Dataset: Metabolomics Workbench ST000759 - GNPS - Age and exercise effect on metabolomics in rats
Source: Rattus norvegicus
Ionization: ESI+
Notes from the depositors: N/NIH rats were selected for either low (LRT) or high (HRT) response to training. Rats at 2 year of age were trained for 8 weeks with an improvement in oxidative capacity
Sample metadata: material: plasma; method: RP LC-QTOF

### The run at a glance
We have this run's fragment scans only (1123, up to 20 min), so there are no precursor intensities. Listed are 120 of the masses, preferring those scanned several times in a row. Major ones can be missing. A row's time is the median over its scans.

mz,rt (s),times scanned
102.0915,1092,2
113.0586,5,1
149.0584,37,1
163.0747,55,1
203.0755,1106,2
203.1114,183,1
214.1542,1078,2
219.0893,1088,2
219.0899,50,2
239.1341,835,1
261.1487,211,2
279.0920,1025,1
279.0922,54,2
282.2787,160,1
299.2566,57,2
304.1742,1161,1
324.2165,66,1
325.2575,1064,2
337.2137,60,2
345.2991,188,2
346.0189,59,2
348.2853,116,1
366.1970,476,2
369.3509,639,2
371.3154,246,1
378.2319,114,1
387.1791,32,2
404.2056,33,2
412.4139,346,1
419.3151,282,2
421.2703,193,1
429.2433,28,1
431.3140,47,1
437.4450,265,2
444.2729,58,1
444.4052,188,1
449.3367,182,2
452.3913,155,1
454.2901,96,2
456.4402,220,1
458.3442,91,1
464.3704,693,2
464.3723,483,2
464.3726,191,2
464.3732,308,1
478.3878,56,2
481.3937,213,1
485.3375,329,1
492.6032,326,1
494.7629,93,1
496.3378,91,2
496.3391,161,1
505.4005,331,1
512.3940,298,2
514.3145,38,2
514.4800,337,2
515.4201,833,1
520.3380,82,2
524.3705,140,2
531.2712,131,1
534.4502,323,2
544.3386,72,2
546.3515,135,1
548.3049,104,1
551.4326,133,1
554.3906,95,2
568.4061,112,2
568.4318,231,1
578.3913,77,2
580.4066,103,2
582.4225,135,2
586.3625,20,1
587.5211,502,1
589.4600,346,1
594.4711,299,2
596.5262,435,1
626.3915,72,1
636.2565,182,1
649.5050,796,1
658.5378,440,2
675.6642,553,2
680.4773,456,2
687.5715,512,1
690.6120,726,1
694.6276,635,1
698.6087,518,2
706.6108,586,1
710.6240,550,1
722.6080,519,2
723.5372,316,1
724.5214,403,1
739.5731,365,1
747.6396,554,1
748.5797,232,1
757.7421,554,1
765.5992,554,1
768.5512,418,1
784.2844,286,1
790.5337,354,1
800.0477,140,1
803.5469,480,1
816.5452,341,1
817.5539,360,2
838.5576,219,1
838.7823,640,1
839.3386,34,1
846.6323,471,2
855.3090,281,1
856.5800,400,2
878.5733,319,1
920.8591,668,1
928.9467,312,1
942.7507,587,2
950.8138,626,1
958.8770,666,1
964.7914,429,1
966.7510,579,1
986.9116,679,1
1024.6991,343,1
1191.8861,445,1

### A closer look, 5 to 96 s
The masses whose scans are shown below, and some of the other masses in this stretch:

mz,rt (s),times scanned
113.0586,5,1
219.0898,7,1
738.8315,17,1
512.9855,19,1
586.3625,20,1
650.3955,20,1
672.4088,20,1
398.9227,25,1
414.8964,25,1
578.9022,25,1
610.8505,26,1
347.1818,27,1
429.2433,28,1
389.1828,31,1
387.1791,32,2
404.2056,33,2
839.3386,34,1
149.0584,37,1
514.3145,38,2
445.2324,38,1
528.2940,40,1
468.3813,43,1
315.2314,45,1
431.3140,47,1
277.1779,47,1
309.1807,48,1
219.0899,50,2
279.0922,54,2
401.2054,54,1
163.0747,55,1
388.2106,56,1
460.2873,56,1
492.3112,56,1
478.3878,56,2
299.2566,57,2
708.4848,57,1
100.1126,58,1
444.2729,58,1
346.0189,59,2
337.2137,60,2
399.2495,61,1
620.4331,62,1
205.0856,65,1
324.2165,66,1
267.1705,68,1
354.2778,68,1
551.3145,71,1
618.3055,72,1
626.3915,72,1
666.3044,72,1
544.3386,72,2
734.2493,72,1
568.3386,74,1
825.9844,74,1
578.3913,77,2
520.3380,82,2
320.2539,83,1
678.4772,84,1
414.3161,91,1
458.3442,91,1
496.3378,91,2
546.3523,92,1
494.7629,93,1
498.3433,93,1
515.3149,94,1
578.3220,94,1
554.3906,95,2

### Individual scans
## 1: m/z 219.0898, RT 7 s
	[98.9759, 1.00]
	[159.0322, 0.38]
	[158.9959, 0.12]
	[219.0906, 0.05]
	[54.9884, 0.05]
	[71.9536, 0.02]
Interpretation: Likely metal adduct ion. Estimated probability 0.71.

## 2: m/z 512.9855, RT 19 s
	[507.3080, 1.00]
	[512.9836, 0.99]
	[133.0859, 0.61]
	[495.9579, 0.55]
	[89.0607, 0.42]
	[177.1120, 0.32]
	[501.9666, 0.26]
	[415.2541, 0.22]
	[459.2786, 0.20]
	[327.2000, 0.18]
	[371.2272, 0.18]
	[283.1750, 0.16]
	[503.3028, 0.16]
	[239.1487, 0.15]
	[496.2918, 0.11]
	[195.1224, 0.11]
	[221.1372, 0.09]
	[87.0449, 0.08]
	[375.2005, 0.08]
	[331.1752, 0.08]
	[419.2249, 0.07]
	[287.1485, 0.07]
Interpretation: By mass alone: 87.0449 C4H7O2+.

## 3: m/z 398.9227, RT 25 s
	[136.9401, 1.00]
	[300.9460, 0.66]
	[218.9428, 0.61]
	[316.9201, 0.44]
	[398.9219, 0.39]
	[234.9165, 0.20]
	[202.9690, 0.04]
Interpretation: Likely inorganic or metal-containing ion. Estimated probability 0.80.

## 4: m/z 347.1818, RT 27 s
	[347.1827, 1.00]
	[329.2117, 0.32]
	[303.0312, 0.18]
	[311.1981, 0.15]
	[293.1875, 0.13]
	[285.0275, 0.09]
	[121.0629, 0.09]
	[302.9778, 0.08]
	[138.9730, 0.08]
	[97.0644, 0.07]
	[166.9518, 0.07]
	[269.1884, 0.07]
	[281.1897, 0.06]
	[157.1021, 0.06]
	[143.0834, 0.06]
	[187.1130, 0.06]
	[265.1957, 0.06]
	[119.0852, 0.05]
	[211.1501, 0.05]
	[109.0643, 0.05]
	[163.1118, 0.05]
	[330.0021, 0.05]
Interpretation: By mass alone: 157.1021 C12H13+, 119.0852 C9H11+.

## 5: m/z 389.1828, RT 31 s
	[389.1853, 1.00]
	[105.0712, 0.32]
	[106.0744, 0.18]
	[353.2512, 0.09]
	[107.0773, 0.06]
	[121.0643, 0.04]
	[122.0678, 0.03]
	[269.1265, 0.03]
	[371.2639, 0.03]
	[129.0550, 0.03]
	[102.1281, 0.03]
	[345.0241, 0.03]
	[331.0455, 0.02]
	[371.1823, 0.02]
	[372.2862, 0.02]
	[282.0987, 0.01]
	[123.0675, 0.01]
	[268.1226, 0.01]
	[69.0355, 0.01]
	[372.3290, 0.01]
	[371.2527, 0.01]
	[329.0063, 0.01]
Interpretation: By mass alone: 129.0550 C6H9O3+, 102.1281 C6H16N+.

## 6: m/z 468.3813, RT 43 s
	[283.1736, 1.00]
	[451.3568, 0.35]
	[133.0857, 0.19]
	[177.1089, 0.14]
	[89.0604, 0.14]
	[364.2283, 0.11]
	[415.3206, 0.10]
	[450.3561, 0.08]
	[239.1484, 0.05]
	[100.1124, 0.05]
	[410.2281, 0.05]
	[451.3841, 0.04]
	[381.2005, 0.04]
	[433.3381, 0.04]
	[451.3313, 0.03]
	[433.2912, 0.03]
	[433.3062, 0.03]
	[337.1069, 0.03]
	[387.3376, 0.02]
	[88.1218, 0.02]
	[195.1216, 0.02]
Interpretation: Mass differences fit NH3 to 451.3568. By mass alone: 100.1124 C6H14N+, 89.0604 C4H9O2+.

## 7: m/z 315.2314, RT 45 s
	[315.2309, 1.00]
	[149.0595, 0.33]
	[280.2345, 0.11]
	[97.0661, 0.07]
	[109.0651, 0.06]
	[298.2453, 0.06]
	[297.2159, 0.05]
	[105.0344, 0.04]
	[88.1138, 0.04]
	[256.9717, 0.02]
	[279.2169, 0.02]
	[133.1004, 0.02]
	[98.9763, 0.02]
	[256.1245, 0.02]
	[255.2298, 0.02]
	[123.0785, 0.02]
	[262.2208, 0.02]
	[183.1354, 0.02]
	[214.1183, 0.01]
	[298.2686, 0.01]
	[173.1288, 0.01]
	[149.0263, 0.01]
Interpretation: Tentatively progesterone, CC(=O)C1CCC2C3CCC4=CC(=O)CCC4(C)C3CCC12C (C21H30O2, [M+H]+). Estimated probability 0.57.
Chance of each structure for C21H30O2 [M+H]+:
  progesterone, CC(=O)C1CCC2C3CCC4=CC(=O)CCC4(C)C3CCC12C 57%
  not listed 43%
Peaks:
  315.2309 C21H31O2+ (precursor)
  149.0595 C9H9O2+
  133.1004 C10H13+
  109.0651 C7H9O+
  105.0344 C7H5O+

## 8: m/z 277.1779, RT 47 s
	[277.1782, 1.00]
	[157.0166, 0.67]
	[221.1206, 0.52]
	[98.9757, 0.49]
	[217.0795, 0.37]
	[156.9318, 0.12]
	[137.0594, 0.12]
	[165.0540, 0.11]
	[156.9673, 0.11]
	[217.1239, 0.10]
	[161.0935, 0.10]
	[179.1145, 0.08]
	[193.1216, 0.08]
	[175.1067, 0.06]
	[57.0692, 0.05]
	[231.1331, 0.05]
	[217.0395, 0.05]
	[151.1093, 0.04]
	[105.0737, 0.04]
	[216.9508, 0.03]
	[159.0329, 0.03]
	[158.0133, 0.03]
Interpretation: Likely calcium adduct ion: CaC11H29N2O3+. Estimated probability 0.70.

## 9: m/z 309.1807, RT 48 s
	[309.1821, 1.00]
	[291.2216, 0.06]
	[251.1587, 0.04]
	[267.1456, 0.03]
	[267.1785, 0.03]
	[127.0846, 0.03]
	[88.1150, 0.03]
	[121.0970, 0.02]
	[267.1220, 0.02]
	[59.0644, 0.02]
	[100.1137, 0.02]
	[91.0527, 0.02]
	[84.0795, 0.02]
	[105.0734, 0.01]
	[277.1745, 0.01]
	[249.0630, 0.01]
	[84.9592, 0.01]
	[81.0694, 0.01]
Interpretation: By mass alone: 121.0970 C4H13N2O2+, 81.0694 C6H9+.

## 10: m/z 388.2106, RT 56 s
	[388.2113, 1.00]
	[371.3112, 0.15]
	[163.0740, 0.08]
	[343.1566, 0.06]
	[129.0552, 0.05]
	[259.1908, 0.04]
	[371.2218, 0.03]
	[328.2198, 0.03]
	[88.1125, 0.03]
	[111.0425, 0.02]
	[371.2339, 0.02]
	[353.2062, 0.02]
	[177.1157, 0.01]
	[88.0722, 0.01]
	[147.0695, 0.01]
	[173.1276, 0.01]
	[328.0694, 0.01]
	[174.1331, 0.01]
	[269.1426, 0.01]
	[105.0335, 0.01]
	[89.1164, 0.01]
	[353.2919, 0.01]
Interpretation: By mass alone: 129.0552 C6H9O3+, 88.1125 C5H14N+.

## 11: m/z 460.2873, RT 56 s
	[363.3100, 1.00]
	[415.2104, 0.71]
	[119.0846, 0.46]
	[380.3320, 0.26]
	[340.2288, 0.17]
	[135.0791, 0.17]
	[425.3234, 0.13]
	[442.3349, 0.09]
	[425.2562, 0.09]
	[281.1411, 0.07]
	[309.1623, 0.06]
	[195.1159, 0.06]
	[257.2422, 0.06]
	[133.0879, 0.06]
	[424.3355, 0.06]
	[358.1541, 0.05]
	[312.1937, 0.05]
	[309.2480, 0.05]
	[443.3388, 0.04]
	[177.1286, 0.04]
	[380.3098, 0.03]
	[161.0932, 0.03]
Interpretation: Mass differences fit SO3 to 380.3320. By mass alone: 119.0846 C9H11+.

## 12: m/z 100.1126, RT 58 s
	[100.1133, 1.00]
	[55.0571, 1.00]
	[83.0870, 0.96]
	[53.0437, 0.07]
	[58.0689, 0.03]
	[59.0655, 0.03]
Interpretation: The ion is C6H14N+.

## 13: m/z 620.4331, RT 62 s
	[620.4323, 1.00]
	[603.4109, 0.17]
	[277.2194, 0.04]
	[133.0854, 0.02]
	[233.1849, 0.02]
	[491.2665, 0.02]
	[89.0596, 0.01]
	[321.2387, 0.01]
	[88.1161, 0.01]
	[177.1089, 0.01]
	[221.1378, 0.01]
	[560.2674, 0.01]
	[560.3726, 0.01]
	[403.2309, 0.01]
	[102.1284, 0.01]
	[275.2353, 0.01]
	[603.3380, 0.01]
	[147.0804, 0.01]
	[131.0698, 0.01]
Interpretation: Tentatively Igepal CA, CC(C)(C)CC(C)(C)c1ccc(OCCOCCOCCOCCOCCOCCOCCOCCOCCO)cc1 (C32H58O10, [M+NH4]+). Estimated probability 0.55. Class: Benzene and substituted derivatives.
Chance of each structure for C32H58O10 [M+NH4]+:
  Igepal CA, CC(C)(C)CC(C)(C)c1ccc(OCCOCCOCCOCCOCCOCCOCCOCCOCCO)cc1 55%
  CCCCCCCCc1ccc(OCCOCCOCCOCCOCCOCCOCCOCCOCCO)cc1 13%
  not listed 32%
Peaks:
  620.4323 C32H62NO10+ (precursor)
  603.4109 C32H59O10+ loss of NH3
  403.2309 C20H35O8+
  221.1378 C10H21O5+
  133.0854 C6H13O3+
  89.0596 C4H9O2+

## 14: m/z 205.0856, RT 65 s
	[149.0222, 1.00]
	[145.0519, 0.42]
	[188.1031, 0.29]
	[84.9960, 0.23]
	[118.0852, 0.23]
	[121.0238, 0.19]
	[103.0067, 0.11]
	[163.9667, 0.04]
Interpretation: Tentatively Monobutyl phthalate, CCCCOC(=O)c1ccccc1C(=O)O (C12H14O4, [M+H-H2O]+).

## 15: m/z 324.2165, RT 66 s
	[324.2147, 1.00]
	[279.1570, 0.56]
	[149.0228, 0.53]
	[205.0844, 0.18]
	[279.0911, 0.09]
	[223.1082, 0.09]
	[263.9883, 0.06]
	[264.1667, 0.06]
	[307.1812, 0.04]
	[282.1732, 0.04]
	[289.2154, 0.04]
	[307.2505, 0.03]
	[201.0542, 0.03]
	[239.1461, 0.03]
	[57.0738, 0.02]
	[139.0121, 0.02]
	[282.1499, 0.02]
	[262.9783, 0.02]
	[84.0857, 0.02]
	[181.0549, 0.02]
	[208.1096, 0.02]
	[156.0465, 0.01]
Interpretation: Ion formula probably C18H30NO4+. The call may need more than this one scan.

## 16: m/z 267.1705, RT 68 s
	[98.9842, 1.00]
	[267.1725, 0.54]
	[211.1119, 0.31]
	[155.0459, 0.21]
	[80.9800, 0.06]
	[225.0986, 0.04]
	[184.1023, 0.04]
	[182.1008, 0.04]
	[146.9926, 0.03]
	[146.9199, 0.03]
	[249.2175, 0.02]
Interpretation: Likely Tributyl phosphate, CCCCOP(=O)(OCCCC)OCCCC (C12H27O4P, [M+H]+). A better scan would help confirm this. Estimated probability 0.71.
Chance of each structure for C12H27O4P [M+H]+:
  Tributyl phosphate, CCCCOP(=O)(OCCCC)OCCCC 71%
  Triisobutyl phosphate, CC(C)COP(=O)(OCC(C)C)OCC(C)C 5%
  not listed 24%
Peaks:
  267.1725 C12H28O4P+ (precursor)
  155.0459 C4H12O4P+
  98.9842 H4O4P+

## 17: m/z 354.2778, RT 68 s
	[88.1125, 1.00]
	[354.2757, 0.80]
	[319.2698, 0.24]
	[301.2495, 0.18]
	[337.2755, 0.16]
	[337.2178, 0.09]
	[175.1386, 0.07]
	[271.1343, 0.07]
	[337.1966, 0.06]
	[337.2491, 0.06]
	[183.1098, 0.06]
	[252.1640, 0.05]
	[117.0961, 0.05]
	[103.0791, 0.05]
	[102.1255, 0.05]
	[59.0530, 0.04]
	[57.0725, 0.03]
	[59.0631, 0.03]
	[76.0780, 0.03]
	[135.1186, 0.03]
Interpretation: By mass alone: 88.1125 C5H14N+. Ranked ion formulas (unconfirmed): C24H36NO+ 0.28.

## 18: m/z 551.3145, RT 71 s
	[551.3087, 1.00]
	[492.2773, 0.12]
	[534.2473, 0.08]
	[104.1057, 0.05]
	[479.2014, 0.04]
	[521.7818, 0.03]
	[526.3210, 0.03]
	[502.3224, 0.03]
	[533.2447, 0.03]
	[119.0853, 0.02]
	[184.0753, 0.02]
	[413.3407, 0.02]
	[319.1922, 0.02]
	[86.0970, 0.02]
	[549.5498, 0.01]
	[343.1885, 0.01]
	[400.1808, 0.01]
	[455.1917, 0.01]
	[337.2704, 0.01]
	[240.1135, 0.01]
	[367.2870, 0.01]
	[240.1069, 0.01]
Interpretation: By mass alone: 119.0853 C9H11+, 86.0970 C5H12N+.

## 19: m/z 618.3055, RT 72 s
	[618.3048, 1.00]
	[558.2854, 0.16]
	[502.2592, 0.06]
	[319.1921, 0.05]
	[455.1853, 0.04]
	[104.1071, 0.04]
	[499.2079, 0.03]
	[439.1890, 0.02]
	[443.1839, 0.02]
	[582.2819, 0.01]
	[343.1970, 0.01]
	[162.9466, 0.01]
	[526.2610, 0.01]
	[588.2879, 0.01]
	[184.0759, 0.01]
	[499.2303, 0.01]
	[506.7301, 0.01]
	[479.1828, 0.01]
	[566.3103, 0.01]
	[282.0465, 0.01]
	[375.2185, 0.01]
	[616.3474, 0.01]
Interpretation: Mass differences fit C2H4O2 to 558.2854. By mass alone: 104.1071 C5H14NO+. Often a marker: 104.1071 (choline); isomers are possible.

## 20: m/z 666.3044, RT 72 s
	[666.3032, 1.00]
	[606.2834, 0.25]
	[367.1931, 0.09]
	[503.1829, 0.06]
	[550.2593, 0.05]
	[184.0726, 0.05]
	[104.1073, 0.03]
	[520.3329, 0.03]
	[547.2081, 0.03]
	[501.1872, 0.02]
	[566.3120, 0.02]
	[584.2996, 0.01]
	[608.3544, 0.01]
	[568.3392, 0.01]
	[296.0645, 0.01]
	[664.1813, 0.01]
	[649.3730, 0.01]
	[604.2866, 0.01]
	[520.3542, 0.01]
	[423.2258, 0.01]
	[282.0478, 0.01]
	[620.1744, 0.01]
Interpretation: Mass differences fit C2H4O2 to 606.2834. By mass alone: 104.1073 C5H14NO+.

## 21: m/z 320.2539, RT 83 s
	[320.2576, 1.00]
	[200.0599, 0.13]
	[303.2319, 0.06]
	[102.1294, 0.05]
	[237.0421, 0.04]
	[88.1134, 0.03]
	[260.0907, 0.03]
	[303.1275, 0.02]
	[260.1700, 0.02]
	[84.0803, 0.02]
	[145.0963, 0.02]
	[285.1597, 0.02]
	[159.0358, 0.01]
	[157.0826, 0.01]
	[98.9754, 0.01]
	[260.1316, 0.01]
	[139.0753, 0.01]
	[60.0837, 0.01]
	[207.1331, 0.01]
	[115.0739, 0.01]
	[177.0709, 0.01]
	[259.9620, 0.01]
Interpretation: Ion formula probably C18H35NNaO2+. Another ion of the same compound would help confirm this.

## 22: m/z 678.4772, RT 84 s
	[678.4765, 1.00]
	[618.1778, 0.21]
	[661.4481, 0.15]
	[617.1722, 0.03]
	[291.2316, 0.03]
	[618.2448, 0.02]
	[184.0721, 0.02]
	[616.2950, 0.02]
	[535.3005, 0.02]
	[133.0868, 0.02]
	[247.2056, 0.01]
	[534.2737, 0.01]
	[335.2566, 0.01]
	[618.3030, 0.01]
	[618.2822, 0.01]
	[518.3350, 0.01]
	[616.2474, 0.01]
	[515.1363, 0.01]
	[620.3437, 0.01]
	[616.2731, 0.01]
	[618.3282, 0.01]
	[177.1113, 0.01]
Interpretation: Ion formula probably C35H68NO11+.

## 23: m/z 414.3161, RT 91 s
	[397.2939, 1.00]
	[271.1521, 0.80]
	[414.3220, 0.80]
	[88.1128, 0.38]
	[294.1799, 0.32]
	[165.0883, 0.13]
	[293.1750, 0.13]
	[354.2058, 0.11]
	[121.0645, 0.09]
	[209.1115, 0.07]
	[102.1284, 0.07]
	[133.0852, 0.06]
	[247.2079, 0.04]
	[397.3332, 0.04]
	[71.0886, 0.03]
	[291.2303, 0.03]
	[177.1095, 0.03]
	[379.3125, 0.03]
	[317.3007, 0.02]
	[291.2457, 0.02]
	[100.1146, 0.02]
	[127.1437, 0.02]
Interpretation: By mass alone: 102.1284 C6H16N+, 88.1128 C5H14N+.

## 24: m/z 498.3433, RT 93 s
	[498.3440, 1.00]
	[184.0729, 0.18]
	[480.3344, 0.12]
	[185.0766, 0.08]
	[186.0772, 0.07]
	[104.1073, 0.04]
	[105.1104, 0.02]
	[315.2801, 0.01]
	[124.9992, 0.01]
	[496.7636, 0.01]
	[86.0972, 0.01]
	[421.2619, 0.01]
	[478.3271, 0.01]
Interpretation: Ion formula probably C24H51NO7P+. The selected precursor is its M+2 isotope peak.

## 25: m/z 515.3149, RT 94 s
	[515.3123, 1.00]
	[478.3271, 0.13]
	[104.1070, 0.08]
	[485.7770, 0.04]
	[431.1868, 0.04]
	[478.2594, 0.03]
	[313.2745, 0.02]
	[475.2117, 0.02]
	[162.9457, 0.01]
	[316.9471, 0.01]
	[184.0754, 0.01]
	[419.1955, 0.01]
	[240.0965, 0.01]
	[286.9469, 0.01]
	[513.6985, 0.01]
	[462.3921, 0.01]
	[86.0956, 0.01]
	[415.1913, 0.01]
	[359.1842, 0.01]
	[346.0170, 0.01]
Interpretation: By mass alone: 104.1070 C5H14NO+, 86.0956 C5H12N+. Often a marker: 104.1070 (choline); isomers are possible.

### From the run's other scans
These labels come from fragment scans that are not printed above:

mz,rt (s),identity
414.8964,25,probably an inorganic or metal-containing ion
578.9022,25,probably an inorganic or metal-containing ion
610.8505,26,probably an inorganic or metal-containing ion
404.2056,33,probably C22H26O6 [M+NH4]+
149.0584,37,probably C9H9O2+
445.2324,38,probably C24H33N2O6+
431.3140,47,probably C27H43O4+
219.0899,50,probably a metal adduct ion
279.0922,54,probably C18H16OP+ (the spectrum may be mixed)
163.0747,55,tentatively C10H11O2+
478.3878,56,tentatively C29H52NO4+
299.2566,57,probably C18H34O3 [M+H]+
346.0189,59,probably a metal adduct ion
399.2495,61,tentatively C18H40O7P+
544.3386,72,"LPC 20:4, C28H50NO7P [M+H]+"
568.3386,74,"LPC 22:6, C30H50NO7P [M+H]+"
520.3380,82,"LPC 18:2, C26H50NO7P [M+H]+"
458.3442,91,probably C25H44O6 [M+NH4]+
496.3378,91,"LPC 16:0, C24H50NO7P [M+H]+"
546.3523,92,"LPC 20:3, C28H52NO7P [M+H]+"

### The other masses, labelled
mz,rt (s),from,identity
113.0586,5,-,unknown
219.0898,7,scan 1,probably a metal adduct ion
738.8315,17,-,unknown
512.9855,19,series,"probably an ethoxylated polymer, in a series with steps of C2H4O"
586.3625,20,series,"probably an ethoxylated polymer, in a series with steps of C2H4O"
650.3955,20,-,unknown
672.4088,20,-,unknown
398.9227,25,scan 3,probably an inorganic or metal-containing ion
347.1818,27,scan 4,unknown
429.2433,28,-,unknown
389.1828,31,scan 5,unknown
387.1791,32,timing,probably [M+H]+ of the molecule that gives 404.2056 (C22H26O6)
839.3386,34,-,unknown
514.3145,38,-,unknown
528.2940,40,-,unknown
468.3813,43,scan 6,unknown
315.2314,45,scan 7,"tentatively progesterone, C21H30O2 [M+H]+"
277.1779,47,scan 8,probably a calcium adduct ion
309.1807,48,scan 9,unknown
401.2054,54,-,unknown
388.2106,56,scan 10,unknown
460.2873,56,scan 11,unknown
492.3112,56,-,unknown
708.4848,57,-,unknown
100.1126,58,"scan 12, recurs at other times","probably C6H14N+ (perhaps background, or a peak's tail)"
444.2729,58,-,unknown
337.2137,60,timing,probably [M+K]+ of the molecule that gives 299.2566 (C18H34O3)
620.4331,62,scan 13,"tentatively Igepal CA, C32H58O10 [M+NH4]+, usually a lab contaminant"
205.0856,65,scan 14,"tentatively Monobutyl phthalate, C12H14O4 [M+H-H2O]+, usually a lab contaminant"
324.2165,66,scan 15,tentatively C18H30NO4+
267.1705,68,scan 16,"likely Tributyl phosphate, C12H27O4P [M+H]+, usually a lab contaminant"
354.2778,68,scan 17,unknown
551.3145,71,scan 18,unknown
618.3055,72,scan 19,unknown
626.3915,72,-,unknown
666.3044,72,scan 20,unknown
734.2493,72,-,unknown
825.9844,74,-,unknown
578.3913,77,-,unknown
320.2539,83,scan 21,tentatively C18H35NNaO2+
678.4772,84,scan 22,tentatively C35H68NO11+
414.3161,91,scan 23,unknown
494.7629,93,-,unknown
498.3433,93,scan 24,perhaps an isotope peak of C24H51NO7P+
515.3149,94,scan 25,unknown
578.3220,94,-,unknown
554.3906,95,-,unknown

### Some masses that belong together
- At 33 s, 2 masses probably come from one molecule, C22H26O6: 404.2056 [M+NH4]+ and 387.1791 [M+H]+.
- At 57 s, 2 masses probably come from one molecule, C18H34O3: 299.2566 [M+H]+ and 337.2137 [M+K]+.